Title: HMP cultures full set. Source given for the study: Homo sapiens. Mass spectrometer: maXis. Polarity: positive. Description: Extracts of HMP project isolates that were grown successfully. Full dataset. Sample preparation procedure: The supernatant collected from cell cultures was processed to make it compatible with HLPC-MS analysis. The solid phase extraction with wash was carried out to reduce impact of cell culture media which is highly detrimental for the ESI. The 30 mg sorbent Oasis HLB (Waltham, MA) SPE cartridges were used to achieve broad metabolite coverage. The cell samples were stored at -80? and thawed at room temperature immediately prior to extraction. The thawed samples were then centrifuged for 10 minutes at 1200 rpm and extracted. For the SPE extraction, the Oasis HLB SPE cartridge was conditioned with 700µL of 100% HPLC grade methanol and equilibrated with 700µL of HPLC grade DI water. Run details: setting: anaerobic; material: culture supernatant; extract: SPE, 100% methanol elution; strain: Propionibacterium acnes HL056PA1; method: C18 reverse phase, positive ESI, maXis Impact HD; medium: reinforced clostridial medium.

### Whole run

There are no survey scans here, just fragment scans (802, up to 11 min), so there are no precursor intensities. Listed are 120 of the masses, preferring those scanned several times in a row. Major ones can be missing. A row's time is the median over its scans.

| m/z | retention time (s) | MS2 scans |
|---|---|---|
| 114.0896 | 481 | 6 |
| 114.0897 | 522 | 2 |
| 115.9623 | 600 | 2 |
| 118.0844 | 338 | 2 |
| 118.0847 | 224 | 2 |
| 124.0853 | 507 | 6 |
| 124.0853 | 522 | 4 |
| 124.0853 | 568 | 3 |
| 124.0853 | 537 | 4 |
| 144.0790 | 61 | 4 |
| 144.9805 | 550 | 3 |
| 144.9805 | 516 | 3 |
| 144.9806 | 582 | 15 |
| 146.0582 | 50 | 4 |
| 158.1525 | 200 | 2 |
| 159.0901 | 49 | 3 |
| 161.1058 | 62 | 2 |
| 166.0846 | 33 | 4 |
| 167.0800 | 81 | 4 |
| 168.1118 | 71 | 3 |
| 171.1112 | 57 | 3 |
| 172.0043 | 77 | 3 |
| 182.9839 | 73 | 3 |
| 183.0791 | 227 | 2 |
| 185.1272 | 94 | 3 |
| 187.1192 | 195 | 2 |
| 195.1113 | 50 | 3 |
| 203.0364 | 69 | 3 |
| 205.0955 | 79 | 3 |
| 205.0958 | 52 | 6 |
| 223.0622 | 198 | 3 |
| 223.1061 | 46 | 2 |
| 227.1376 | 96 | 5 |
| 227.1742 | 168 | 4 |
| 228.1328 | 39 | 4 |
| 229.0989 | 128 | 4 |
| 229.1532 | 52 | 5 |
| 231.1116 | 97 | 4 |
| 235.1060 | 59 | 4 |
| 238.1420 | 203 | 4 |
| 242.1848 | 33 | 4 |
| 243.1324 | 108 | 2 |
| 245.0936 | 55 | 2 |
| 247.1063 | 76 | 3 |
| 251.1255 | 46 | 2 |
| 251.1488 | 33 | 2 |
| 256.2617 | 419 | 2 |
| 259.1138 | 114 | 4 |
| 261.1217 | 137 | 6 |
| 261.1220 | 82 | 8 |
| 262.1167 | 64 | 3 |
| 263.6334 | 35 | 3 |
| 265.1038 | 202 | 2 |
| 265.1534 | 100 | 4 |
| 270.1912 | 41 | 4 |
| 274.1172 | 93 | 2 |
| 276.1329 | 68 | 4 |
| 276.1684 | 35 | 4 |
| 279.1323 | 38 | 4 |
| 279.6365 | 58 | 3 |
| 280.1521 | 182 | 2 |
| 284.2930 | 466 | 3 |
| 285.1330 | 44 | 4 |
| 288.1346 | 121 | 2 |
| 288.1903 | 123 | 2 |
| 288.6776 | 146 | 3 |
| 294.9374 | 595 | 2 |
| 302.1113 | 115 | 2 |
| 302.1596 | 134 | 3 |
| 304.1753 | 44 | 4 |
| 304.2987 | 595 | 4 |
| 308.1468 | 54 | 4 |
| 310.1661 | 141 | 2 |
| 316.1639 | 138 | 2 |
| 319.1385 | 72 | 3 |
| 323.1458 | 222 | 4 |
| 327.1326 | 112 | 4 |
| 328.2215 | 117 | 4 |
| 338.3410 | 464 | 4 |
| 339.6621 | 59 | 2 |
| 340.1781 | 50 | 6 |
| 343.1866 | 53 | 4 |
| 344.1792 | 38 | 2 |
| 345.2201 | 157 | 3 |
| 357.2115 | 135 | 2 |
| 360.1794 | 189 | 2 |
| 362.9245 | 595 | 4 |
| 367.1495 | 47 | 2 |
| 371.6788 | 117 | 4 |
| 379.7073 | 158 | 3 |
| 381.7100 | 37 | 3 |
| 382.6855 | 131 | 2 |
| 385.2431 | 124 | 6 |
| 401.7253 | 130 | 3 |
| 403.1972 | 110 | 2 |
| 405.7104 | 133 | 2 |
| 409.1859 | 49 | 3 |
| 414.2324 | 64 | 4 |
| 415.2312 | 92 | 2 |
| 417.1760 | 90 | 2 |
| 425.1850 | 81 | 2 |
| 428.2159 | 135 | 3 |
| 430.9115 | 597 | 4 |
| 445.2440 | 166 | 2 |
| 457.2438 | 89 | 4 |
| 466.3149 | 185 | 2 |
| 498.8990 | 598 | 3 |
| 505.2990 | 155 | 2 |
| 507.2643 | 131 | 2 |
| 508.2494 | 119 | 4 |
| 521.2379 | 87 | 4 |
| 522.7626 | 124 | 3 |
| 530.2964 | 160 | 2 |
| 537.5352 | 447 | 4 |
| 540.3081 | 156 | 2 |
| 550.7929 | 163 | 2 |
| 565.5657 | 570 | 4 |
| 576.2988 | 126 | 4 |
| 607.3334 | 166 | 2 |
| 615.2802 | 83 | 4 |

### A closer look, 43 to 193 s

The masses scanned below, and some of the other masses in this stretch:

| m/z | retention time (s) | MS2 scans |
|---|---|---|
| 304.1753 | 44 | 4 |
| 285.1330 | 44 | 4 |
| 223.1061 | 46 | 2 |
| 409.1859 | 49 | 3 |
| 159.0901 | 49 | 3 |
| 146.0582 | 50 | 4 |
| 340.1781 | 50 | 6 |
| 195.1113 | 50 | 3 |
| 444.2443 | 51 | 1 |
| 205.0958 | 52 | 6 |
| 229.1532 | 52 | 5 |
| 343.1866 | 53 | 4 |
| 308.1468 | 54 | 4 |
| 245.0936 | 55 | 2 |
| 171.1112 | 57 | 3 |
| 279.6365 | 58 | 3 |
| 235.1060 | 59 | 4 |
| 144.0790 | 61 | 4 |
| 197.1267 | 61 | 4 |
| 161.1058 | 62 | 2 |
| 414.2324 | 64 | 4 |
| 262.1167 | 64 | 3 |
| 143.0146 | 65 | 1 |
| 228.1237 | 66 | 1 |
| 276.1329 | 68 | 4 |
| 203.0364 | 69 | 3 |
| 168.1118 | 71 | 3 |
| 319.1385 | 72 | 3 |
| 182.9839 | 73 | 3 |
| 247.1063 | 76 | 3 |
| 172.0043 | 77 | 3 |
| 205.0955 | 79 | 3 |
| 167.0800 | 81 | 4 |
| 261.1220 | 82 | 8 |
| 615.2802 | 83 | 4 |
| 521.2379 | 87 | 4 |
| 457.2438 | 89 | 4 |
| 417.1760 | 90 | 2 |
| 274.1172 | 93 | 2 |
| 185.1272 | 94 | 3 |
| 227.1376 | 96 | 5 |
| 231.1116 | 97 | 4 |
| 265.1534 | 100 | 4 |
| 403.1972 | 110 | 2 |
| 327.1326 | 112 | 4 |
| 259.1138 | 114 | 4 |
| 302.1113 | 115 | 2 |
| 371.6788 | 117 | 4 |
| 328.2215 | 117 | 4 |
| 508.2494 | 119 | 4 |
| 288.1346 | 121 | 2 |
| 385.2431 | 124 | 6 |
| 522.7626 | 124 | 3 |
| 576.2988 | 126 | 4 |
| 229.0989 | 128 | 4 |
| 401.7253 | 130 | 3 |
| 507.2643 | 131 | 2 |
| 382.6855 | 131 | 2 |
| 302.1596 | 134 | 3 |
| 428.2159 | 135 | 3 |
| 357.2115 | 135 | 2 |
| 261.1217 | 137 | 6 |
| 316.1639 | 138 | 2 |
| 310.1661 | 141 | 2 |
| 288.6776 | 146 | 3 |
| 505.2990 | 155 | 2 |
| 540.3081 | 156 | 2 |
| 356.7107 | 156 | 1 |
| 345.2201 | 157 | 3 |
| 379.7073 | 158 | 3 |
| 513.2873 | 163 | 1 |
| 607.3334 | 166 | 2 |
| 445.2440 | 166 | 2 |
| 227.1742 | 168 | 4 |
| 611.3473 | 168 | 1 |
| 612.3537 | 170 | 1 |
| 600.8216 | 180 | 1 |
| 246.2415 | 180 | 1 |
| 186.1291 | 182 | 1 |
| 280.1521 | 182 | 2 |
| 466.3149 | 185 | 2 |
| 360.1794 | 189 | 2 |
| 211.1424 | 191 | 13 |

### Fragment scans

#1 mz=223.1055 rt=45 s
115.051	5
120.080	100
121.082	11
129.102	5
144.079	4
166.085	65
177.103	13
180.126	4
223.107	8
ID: [M+H]+ of C11H14N2O3; probably Glycyl-phenylalanine, NCC(=O)NC(Cc1ccccc1)C(=O)O or a near isomer. Likely class: Carboxylic acids and derivatives.
Assigned peaks:
115.051: C4H7N2O2+
120.080: C8H10N+
166.085: C9H12NO2+ (loss of C2H3NO)
177.103: C10H13N2O+ (loss of CH2O2)
223.107: precursor

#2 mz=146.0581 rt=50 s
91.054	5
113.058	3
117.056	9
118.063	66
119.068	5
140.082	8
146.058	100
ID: Ion formula probably C7H9NNaO+. This scan alone may not settle the call.
Assigned peaks:
91.054: C7H7+ (loss of H2NNaO)
118.063: C6H9NNa+ (loss of CO)
146.058: precursor
Possible structures for C7H9NO [M+Na]+ (probability):
0.10 4-(Methylamino)phenol, CNc1ccc(O)cc1
0.90 not listed

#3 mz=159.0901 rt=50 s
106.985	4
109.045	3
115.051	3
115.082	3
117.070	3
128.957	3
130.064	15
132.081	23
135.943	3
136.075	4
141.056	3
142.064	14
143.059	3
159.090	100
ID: Precursor loses NH3 to 142.064. By mass alone: 132.081 C9H10N+, 117.070 C9H9+.

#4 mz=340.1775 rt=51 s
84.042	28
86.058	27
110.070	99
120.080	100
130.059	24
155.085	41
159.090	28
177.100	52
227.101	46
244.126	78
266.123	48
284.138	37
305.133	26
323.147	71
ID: [M+H]+ of C18H21N5O2; best candidate, uncertain: Alogliptin, Cn1c(=O)cc(N2CCCC(N)C2)n(Cc2ccccc2C#N)c1=O. This scan alone may not settle the call.
Assigned peaks:
110.070: C5H8N3+
120.080: C8H10N+
130.059: C4H8N3O2+
155.085: C12H11+
159.090: C10H11N2+
177.100: C8H11N5+•
284.138: C16H18N3O2+ (loss of C2H4N2)
Possible structures for C18H21N5O2 [M+H]+ (probability):
0.55 Alogliptin, Cn1c(=O)cc(N2CCCC(N)C2)n(Cc2ccccc2C#N)c1=O
0.45 not listed

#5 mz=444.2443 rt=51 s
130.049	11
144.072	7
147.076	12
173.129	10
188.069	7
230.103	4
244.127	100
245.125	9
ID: Ion C19H34N5O7+, likely [M+H]+ of C19H33N5O7; structure open. This scan alone may not settle the call.
Assigned peaks:
130.049: C5H8NO3+
147.076: C5H11N2O3+
188.069: C11H10NO2+
244.127: C10H18N3O4+
245.125: C9H17N4O4+

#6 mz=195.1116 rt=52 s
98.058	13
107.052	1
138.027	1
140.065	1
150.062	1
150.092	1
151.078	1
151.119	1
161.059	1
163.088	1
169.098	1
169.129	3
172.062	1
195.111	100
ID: Ion formula C10H15N2O2+; adduct and structure open. This scan alone may not settle the call.

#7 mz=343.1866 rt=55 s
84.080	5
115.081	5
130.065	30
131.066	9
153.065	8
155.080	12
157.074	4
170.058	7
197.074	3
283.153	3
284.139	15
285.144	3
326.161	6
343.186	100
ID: [M+H]+ of C17H22N6O2; a weak lead is NC(N)=NCCCC1NC(=O)C(Cc2c[nH]c3ccccc23)NC1=O or something close to it. Likely class: Indoles and derivatives. This scan alone may not settle the call.
Assigned peaks:
84.080: C5H10N+
130.065: C9H8N+
153.065: C7H9N2O2+
170.058: C9H6N4+•
283.153: C16H19N4O+ (loss of CH4N2O)
284.139: C16H18N3O2+ (loss of CH5N3)
326.161: C17H20N5O2+ (loss of NH3)
343.186: precursor

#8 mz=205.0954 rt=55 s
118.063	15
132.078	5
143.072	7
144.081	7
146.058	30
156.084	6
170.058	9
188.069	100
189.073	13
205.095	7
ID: Ion formula C11H13N2O2+; adduct and structure open. This scan alone may not settle the call.
Assigned peaks:
144.081: C10H10N+ (loss of CH3NO2)
188.069: C11H10NO2+ (loss of NH3)
205.095: precursor
Possible structures for C11H12N2O2 [M+H]+ (probability):
0.23 Tryptophan, NC(Cc1c[nH]c2ccccc12)C(=O)O
0.77 not listed

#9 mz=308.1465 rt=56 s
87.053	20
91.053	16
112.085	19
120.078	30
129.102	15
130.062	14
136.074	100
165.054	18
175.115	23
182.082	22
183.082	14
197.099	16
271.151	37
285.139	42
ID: Ion formula C16H22NO5+; adduct and structure open. This scan alone may not settle the call. Much of the strong signal is not assigned to this ion.

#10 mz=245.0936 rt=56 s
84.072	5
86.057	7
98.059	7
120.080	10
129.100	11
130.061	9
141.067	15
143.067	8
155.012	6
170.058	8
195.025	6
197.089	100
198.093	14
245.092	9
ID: Ion formula probably C10H17N2O3S+. This scan alone may not settle the call. Much of the strong signal is not assigned to this ion.

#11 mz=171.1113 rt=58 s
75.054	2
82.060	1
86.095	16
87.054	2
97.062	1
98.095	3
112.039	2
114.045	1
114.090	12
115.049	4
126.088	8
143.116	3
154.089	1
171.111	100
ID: Ion formula C8H15N2O2+; adduct and structure open. This scan alone may not settle the call.

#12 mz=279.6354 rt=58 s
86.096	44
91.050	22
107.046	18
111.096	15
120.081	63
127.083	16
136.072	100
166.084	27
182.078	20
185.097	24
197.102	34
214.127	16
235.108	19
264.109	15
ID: No confident match or formula.

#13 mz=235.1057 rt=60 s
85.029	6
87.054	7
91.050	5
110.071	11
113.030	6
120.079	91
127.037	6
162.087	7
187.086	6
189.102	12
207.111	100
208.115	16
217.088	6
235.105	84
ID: Ion formula probably C10H16N2NaO3+.
Assigned peaks:
85.029: C4H5O2+
87.054: C3H7N2O+
120.079: C6H11NNa+
207.111: C9H16N2NaO2+ (loss of CO)
235.105: precursor

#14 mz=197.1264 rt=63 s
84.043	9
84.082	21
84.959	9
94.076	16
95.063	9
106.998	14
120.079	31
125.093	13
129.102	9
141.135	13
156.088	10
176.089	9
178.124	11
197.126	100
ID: By mass alone: 84.082 C5H10N+.

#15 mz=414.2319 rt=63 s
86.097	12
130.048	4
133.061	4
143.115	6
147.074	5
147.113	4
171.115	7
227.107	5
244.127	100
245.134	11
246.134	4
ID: Ion C18H32N5O6+, likely [M+H]+ of C18H31N5O6; structure open. This scan alone may not settle the call.
Assigned peaks:
86.097: C5H12N+
133.061: C4H9N2O3+
147.113: C6H15N2O2+
227.107: C15H15O2+
244.127: C10H18N3O4+
Possible structures for C18H31N5O6 [M+H]+ (probability):
0.10 CCC(C)C(NC(=O)CN)C(=O)N1CCCC1C(=O)NC(CCC(N)=O)C(=O)O (in silico)
0.05 CC(C)CC(NC(=O)CN)C(=O)N1CCCC1C(=O)NC(CCC(N)=O)C(=O)O (in silico)
0.85 not listed

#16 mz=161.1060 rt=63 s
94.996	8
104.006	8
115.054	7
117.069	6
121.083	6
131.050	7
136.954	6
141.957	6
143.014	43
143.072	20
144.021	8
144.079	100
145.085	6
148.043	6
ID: Ion formula C10H13N2+; adduct and structure open. This scan alone may not settle the call.

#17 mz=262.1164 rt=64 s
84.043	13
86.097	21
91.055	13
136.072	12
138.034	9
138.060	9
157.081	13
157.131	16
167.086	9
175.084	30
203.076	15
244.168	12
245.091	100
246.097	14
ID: Ion formula probably C11H17N3NaO3+.

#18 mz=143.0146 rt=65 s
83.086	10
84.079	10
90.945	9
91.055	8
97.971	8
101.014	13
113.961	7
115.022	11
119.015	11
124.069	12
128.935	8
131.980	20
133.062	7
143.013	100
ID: No confident match or formula.

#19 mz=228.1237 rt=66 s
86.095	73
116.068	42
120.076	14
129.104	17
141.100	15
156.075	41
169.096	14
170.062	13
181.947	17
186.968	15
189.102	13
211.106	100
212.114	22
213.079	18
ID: Ion formula probably C11H18NO4+. This scan alone may not settle the call. Much of the strong signal is not assigned to this ion.

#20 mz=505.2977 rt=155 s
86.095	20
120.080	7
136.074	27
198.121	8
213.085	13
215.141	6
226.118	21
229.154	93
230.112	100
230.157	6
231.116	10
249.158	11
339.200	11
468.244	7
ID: Ion C26H41N4O6+, likely [M+H]+ of C26H40N4O6; structure open.
Assigned peaks:
86.095: C5H12N+
120.080: C8H10N+
213.085: C9H13N2O4+
226.118: C10H16N3O3+
229.154: C11H21N2O3+
230.112: C9H16N3O4+
249.158: C14H21N2O2+
339.200: C16H27N4O4+

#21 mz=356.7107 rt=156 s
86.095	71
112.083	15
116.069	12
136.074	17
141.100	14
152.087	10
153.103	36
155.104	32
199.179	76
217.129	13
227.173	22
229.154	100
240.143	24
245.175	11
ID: By mass alone: 153.103 C8H13N2O+, 116.069 C5H10NO2+, 86.095 C5H12N+.

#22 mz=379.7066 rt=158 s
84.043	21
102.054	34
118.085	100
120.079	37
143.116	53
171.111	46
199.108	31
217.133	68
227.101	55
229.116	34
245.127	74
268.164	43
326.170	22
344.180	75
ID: By mass alone: 118.085 C5H12NO2+, 102.054 C4H8NO2+.

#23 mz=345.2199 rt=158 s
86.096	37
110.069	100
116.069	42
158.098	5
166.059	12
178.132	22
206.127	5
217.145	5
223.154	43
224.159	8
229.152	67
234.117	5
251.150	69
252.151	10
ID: Reads as magnesium adduct ion (MgC13H34N2O5Na+).

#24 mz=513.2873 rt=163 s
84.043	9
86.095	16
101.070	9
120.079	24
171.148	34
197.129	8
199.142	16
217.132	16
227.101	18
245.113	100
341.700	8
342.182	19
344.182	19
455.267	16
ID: By mass alone: 101.070 C4H9N2O+.

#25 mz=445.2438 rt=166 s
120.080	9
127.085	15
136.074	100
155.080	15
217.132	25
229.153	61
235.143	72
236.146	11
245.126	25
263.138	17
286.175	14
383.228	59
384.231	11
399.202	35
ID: Precursor loses C2H6O to 399.202.

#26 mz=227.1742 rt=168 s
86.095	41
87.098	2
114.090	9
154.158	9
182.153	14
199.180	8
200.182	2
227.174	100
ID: Ion formula C12H23N2O2+; adduct and structure open. Likely class: Carboxylic acids and derivatives.
Assigned peaks:
114.090: C6H12NO+
154.158: C10H20N+ (loss of C2H3NO2)
182.153: C11H20NO+ (loss of CH3NO)
199.180: C11H23N2O+ (loss of CO)
227.174: precursor

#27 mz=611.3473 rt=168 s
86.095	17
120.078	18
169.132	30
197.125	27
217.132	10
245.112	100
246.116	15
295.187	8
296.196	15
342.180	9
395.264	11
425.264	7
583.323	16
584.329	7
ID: By mass alone: 86.095 C5H12N+.

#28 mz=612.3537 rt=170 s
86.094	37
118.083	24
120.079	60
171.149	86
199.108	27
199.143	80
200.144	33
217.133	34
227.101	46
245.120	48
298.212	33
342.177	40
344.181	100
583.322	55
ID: Unassigned.

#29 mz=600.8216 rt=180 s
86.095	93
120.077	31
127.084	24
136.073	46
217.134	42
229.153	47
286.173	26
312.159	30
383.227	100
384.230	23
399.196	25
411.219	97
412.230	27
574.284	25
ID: By mass alone: 86.095 C5H12N+.

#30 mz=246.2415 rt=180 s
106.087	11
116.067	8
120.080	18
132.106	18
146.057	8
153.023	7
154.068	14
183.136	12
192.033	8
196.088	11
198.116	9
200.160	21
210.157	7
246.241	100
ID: Ion formula C14H32NO2+; adduct and structure open. This scan alone may not settle the call.

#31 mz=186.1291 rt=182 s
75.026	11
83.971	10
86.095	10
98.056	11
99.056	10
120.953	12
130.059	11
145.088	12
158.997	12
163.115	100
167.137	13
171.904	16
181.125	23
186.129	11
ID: By mass alone: 86.095 C5H12N+.

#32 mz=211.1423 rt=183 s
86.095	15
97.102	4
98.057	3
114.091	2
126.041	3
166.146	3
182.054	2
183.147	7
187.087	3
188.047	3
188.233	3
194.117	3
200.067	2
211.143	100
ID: Ion formula C11H19N2O2+; adduct and structure open. This scan alone may not settle the call.

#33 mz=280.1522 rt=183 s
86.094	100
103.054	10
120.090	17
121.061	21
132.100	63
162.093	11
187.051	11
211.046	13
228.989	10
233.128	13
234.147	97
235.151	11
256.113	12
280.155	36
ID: Ion formula C15H22NO4+; adduct and structure open. This scan alone may not settle the call. Much of the strong signal is not assigned to this ion.

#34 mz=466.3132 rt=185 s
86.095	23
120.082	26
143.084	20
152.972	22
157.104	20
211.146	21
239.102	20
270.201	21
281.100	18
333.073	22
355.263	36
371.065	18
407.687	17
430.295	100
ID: Ion formula C26H44NO6+; adduct and structure open. This scan alone may not settle the call.

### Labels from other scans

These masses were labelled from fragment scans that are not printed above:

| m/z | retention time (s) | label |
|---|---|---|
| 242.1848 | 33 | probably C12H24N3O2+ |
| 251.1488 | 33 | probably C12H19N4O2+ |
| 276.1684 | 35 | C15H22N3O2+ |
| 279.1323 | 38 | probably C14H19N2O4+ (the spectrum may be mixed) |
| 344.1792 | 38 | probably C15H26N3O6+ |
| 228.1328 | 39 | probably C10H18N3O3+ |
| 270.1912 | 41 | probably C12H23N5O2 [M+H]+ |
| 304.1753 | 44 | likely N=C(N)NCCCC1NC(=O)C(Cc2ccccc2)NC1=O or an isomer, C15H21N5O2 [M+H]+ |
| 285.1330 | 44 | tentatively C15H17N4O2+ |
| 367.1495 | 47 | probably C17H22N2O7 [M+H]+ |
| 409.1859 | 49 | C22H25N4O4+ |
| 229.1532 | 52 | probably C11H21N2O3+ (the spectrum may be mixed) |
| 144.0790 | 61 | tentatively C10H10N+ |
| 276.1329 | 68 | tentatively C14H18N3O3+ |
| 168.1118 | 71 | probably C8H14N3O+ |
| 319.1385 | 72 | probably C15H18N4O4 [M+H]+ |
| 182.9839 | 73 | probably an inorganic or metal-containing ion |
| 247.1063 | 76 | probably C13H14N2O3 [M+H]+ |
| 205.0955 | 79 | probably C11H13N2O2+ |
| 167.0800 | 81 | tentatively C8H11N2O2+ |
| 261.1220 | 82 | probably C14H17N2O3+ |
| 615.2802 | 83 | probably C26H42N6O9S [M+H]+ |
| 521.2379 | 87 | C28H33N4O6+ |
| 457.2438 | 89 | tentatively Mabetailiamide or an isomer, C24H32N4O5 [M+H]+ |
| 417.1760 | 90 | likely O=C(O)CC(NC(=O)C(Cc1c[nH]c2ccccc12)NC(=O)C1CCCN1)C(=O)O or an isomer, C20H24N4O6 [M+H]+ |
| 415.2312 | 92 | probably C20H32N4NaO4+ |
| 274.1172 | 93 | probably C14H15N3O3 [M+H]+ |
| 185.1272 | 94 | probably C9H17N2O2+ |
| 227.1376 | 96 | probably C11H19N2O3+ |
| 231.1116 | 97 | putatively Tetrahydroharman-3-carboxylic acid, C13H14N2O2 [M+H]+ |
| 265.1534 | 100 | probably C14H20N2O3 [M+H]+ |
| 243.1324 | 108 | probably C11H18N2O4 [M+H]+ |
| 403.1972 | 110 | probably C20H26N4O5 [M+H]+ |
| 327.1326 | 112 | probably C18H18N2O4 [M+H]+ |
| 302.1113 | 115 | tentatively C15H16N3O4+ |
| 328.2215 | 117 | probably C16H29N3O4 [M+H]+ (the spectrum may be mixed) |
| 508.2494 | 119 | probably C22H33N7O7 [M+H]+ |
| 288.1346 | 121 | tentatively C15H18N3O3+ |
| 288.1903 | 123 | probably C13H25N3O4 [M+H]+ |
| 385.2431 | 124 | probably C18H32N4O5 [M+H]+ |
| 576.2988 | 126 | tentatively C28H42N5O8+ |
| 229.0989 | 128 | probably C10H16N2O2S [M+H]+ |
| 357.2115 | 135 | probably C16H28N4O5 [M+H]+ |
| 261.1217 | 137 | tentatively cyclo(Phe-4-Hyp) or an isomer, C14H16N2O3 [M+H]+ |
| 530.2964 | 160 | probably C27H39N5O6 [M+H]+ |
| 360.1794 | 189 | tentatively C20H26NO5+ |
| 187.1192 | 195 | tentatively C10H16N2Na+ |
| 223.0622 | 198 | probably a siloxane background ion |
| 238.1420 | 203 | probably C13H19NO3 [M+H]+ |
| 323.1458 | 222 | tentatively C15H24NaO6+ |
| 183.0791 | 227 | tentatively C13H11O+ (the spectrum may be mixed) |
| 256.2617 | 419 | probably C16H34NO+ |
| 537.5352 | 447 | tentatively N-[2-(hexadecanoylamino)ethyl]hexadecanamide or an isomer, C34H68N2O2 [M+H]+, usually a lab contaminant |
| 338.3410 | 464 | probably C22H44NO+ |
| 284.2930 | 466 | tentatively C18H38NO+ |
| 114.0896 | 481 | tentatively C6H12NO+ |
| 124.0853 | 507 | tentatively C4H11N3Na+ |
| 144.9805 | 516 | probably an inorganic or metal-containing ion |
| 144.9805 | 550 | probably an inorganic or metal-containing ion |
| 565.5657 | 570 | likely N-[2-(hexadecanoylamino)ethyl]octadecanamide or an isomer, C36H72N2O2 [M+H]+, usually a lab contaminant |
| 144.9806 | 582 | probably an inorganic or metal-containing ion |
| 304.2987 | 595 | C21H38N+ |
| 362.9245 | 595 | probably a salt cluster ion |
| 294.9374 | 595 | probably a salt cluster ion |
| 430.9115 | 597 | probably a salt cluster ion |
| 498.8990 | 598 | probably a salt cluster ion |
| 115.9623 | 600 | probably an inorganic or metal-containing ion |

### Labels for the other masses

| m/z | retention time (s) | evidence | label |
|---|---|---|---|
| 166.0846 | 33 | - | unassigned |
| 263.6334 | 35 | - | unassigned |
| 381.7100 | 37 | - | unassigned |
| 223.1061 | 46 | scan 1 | likely Glycyl-phenylalanine or an isomer, C11H14N2O3 [M+H]+ |
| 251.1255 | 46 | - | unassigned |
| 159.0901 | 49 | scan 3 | unassigned |
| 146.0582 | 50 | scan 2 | tentatively C7H9NNaO+ |
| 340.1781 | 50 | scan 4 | tentatively Alogliptin, C18H21N5O2 [M+H]+ |
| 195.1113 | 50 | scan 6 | probably C10H15N2O2+ |
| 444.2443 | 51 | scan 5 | probably C19H33N5O7 [M+H]+ |
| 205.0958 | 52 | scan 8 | probably C11H13N2O2+ |
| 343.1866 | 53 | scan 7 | tentatively NC(N)=NCCCC1NC(=O)C(Cc2c[nH]c3ccccc23)NC1=O or an isomer, C17H22N6O2 [M+H]+ |
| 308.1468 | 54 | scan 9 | probably C16H22NO5+ (the spectrum may be mixed) |
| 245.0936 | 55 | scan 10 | tentatively C10H17N2O3S+ (the spectrum may be mixed) |
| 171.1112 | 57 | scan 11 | probably C8H15N2O2+ |
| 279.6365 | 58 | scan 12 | unassigned |
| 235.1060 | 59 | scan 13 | tentatively C10H16N2NaO3+ |
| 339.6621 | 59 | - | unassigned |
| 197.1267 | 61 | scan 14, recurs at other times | unassigned (perhaps background, or a peak's tail) |
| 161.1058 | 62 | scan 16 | probably C10H13N2+ |
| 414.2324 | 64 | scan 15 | probably C18H31N5O6 [M+H]+ |
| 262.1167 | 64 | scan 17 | tentatively C11H17N3NaO3+ |
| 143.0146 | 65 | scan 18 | unassigned |
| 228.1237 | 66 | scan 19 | tentatively C11H18NO4+ (the spectrum may be mixed) |
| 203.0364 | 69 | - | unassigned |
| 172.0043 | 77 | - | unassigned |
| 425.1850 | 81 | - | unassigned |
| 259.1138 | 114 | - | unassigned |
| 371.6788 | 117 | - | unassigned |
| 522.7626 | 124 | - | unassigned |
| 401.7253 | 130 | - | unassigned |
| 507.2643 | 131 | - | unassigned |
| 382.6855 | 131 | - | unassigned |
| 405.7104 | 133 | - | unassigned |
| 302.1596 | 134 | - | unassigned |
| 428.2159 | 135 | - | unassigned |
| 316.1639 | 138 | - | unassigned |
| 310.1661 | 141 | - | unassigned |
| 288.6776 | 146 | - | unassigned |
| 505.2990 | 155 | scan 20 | probably C26H40N4O6 [M+H]+ |
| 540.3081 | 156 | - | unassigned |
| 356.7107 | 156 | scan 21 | unassigned |
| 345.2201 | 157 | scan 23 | probably a magnesium adduct ion |
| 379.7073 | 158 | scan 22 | unassigned |
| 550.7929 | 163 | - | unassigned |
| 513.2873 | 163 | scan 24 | unassigned |
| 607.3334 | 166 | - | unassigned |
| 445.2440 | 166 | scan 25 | unassigned |
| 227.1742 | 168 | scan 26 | C12H23N2O2+ |
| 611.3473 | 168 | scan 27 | unassigned |
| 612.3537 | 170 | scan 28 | unassigned |
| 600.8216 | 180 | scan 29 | unassigned |
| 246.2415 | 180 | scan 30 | probably C14H32NO2+ |
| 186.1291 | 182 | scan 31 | unassigned |
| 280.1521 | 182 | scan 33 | probably C15H22NO4+ (the spectrum may be mixed) |
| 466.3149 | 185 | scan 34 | probably C26H44NO6+ |
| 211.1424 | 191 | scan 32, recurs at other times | probably C11H19N2O2+ (perhaps background, or a peak's tail) |
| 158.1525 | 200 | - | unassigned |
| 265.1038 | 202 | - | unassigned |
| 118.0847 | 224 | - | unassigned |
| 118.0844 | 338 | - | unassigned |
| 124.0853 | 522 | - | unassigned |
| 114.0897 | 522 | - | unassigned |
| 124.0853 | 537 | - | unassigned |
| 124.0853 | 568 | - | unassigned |